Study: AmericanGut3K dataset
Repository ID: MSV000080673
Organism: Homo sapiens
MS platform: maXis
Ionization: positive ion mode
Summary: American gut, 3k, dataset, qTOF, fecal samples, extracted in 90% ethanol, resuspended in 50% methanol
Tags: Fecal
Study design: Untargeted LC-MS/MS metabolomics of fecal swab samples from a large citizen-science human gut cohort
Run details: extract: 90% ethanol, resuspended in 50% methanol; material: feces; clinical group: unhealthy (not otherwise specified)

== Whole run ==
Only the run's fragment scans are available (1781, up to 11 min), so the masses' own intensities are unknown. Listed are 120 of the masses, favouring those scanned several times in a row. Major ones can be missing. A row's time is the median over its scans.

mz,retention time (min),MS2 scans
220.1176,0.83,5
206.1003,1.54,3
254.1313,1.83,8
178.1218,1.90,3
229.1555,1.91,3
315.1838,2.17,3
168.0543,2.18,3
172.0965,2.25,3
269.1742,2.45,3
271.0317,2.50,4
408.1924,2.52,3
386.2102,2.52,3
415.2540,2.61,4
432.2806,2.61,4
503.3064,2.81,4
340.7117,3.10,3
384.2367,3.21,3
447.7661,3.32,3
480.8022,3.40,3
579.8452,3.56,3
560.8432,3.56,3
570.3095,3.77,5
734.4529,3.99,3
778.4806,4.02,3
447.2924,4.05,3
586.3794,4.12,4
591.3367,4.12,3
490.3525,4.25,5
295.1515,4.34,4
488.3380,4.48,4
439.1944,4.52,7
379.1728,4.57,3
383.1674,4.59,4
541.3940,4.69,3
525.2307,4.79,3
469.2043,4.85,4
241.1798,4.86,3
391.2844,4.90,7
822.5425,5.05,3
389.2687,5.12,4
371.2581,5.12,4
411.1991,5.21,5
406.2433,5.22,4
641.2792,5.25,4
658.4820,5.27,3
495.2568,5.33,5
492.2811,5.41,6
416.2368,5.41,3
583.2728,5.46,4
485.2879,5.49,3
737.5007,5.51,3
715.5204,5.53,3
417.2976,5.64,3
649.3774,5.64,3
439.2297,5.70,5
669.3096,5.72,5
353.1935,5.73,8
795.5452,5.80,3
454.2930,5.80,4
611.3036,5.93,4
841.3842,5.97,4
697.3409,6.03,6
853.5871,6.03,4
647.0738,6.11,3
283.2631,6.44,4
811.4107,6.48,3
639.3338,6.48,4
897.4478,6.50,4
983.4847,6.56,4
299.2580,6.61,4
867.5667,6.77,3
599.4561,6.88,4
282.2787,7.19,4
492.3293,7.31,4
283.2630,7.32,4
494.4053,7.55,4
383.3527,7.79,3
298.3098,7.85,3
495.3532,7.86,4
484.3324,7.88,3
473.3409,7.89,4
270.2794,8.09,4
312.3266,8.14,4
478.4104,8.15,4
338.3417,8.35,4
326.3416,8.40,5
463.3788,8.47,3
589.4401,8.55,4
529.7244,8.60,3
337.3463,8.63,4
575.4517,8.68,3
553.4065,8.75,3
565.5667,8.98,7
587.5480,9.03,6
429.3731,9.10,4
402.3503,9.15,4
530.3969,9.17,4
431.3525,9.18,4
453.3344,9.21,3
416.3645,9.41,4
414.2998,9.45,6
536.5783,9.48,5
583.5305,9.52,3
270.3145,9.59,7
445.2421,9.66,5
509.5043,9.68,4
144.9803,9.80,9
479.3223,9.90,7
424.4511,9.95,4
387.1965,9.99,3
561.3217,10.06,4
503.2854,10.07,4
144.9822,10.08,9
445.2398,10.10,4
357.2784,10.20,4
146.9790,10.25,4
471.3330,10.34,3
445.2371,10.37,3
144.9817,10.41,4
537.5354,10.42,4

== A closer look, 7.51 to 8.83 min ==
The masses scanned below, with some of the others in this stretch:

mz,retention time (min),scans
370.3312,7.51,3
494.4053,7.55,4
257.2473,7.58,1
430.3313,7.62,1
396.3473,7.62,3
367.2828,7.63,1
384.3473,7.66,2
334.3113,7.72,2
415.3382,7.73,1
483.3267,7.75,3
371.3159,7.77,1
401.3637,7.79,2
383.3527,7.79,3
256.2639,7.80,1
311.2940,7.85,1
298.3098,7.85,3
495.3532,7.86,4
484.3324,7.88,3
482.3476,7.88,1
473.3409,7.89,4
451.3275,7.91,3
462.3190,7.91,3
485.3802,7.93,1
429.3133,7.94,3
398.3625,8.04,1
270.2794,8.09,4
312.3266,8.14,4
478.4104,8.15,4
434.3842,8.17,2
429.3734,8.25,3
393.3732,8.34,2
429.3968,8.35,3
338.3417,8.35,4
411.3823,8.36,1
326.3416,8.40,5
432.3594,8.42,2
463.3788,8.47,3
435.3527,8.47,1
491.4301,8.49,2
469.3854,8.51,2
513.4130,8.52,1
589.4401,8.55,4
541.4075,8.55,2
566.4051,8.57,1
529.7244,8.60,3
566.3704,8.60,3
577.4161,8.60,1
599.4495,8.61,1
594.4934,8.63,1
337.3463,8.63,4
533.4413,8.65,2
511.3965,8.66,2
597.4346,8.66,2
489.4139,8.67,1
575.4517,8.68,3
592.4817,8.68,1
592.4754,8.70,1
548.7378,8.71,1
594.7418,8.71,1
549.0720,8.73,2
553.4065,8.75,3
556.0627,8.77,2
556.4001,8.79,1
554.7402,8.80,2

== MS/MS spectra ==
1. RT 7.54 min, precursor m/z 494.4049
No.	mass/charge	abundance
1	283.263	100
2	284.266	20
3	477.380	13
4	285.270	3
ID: Best ion formula, uncertain: C26H56NO7+. Another ion of the same compound would help confirm this. Much of the strong signal is not assigned to this ion.

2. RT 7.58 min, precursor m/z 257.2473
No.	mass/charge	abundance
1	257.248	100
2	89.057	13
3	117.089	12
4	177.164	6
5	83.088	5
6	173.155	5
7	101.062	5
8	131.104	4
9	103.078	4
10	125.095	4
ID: Unassigned.

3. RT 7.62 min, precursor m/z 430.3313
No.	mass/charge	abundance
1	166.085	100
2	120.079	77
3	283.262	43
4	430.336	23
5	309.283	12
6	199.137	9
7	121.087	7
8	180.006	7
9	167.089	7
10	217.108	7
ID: The ion is C27H44NO3+. A better scan would help confirm this.
Fragment ions:
166.085 C9H12NO2+
283.262 C18H35O2+ (loss of C9H9NO)

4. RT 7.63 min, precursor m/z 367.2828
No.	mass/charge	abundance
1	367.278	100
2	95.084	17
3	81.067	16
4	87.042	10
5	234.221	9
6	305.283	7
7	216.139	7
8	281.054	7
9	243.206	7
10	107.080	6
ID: Best ion formula, uncertain: C20H40NaO4+. A better scan would help confirm this.

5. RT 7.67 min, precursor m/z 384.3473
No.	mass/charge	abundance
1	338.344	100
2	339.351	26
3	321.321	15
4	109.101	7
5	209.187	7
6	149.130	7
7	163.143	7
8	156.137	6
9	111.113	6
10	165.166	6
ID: The ion is C23H46NO3+.

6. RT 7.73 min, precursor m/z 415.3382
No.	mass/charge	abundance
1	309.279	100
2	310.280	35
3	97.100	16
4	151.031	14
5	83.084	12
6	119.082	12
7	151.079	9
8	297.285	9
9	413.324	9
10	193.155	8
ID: Fragments with one fitting formula: 97.100 C7H13+.

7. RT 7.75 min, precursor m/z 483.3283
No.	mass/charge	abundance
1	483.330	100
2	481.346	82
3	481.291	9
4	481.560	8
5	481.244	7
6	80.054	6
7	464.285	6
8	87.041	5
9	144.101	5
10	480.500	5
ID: Fragments with one fitting formula: 144.101 C7H14NO2+.

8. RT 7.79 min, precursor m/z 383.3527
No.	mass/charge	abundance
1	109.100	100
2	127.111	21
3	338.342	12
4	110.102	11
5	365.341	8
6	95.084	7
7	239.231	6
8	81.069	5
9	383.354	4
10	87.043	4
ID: C24H47O3+; most likely C24H46O3 as [M+H]+. No structure assigned.
Fragment ions:
81.069 C6H9+
109.100 C8H13+
127.111 C8H15O+
365.341 C24H45O2+ (loss of H2O)
383.354 C24H47O3+ (precursor)

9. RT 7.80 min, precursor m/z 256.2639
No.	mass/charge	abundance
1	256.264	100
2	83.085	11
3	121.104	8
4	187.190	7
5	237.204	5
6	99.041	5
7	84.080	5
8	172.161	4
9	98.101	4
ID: Best ion formula, uncertain: C16H34NO+.

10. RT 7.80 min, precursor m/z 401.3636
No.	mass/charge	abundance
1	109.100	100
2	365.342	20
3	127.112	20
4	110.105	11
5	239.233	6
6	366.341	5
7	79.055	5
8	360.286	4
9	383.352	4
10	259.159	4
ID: Best ion formula, uncertain: C24H49O4+. Another ion of the same compound would help confirm this. Much of the strong signal is not assigned to this ion.

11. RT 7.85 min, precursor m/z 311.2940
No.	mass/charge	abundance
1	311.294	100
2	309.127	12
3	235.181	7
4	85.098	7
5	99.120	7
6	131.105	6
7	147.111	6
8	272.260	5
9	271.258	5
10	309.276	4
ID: C20H39O2+; most likely C20H38O2 as [M+H]+. No structure assigned.

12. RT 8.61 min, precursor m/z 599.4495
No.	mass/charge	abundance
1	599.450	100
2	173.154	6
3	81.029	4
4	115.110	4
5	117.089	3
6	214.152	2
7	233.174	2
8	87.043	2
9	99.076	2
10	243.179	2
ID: Best ion formula, uncertain: C32H64NaO8+. A better scan would help confirm this.

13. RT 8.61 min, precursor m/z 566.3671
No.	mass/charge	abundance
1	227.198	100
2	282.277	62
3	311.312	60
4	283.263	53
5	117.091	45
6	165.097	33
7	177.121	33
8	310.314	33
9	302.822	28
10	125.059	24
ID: Fragments with one fitting formula: 125.059 C7H9O2+, 117.091 C6H13O2+.

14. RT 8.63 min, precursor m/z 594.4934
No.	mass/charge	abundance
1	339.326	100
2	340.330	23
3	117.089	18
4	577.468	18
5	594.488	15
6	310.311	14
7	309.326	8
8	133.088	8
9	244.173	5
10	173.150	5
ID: Best ion formula, uncertain: C32H68NO8+. Another ion of the same compound would help confirm this. Much of the strong signal is not assigned to this ion.

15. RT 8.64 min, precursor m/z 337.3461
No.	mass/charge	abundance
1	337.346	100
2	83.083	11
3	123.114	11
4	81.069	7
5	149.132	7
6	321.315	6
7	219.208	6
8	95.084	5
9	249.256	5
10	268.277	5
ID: Best ion formula, uncertain: C23H45O+. A better scan would help confirm this.

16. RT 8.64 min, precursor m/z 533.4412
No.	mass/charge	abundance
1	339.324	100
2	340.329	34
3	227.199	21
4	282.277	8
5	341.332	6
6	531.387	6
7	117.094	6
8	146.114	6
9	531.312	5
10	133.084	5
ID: C30H61O7+; most likely C30H60O7 as [M+H]+. No structure assigned. A better scan would help confirm this.
Fragment ions:
227.199 C14H27O2+
339.324 C22H43O2+ (loss of C8H18O5)
Candidates for C30H60O7 [M+H]+, with the chance of each:
CCCCCCCCCCCCCCCCCCCC(=O)OCCOCCOCCOCCOCCO (in silico): 16%
other: 84%

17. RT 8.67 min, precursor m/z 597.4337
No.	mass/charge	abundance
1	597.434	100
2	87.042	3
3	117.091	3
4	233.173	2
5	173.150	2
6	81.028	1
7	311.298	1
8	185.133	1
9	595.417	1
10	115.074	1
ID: Best ion formula, uncertain: C32H62NaO8+. Another ion of the same compound would help confirm this.

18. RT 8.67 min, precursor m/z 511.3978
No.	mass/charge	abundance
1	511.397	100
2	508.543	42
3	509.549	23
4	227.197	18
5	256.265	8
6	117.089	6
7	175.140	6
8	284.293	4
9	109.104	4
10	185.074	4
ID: Best ion formula, uncertain: C28H56NaO6+. A better scan would help confirm this.

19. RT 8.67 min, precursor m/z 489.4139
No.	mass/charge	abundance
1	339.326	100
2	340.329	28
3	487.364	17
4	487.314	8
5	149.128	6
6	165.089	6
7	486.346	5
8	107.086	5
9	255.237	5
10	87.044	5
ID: The ion is C28H57O6+. A better scan would help confirm this.

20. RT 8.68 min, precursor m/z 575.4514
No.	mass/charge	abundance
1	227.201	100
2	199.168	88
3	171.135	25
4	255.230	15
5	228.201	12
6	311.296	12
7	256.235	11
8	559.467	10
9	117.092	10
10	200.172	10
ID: Best ion formula, uncertain: C32H63O8+. A better scan would help confirm this.

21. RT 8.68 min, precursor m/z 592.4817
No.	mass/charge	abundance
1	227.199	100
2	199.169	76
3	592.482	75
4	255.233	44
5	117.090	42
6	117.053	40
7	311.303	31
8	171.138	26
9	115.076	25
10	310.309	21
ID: Fragments with one fitting formula: 115.076 C6H11O2+.

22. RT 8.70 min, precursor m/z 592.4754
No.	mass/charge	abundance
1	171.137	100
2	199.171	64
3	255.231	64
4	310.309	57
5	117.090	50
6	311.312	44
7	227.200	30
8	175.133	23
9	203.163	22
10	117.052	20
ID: Not annotated.

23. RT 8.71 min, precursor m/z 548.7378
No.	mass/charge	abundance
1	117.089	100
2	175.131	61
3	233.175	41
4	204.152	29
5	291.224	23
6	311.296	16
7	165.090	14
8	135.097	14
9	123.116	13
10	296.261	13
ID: Fragments with one fitting formula: 123.116 C9H15+.

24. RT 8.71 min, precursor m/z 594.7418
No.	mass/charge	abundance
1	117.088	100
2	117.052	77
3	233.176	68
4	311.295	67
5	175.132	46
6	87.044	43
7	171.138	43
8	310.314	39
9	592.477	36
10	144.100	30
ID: Fragments with one fitting formula: 171.138 C10H19O2+, 87.044 C4H7O2+.

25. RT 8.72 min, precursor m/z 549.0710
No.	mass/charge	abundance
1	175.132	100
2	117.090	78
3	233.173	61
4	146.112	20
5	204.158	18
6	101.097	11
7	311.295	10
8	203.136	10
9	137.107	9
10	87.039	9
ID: Fragments with one fitting formula: 137.107 C8H13N2+, 117.090 C6H13O2+.

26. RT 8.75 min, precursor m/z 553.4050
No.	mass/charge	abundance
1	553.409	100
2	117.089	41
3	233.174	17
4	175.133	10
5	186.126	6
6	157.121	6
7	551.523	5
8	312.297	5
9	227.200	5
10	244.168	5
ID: Unassigned.

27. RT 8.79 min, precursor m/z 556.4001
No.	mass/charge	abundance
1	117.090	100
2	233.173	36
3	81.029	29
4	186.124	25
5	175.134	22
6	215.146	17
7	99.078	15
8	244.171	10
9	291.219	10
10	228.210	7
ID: Best ion formula, uncertain: C34H54NO5+. A better scan would help confirm this.
Fragment ions:
117.090 C6H13O2+
175.134 C12H17N+•
233.173 C12H25O4+

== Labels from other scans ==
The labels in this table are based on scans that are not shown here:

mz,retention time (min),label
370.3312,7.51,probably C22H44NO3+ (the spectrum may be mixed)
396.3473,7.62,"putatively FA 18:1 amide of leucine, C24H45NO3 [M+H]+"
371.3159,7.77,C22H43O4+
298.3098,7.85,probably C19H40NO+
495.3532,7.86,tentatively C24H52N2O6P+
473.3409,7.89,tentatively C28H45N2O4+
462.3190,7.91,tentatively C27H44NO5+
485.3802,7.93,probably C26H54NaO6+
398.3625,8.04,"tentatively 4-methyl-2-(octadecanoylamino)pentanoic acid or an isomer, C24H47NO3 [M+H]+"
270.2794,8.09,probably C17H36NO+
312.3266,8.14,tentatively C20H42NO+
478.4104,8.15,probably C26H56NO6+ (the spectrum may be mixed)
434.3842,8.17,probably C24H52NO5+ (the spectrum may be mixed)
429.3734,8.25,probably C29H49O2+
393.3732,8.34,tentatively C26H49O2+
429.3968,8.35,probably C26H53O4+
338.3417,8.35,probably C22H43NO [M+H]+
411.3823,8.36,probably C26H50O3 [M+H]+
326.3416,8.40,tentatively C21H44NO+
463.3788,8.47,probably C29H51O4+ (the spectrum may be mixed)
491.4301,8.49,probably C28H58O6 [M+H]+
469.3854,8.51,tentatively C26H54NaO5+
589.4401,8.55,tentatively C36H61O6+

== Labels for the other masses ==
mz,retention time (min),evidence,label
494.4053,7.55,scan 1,tentatively C26H56NO7+ (the spectrum may be mixed)
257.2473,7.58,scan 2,unknown
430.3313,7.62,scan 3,probably C27H44NO3+
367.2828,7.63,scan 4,tentatively C20H40NaO4+
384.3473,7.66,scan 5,probably C23H46NO3+
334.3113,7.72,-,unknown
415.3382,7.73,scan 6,unknown
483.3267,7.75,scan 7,unknown
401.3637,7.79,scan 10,tentatively C24H49O4+ (the spectrum may be mixed)
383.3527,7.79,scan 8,probably C24H46O3 [M+H]+
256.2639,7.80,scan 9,tentatively C16H34NO+
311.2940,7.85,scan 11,probably C20H38O2 [M+H]+
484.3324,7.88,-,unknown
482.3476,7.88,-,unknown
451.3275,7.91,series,"likely a PEG-type polymer or detergent, one of a series with steps of C2H4O"
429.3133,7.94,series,"likely a PEG-type polymer or detergent, one of a series with steps of C2H4O"
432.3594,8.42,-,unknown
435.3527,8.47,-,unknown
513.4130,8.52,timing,probably [M+Na]+ of the molecule that gives 491.4301 (C28H58O6)
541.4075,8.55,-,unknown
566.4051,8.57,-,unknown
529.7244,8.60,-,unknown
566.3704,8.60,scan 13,unknown
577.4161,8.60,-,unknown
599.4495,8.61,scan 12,tentatively C32H64NaO8+
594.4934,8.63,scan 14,tentatively C32H68NO8+ (the spectrum may be mixed)
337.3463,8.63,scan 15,tentatively C23H45O+
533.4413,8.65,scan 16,probably C30H60O7 [M+H]+
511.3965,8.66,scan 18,tentatively C28H56NaO6+
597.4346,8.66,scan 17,tentatively C32H62NaO8+
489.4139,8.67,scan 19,probably C28H57O6+
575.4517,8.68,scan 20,tentatively C32H63O8+
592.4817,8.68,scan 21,unknown
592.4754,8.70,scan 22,unknown
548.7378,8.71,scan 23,unknown
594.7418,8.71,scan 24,unknown
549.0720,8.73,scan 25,unknown
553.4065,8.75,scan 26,unknown
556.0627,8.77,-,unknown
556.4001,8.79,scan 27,tentatively C34H54NO5+
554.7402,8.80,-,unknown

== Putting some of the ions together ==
- At 8.49 min, 2 masses probably come from one molecule, C28H58O6: 491.4301 [M+H]+ and 513.4130 [M+Na]+.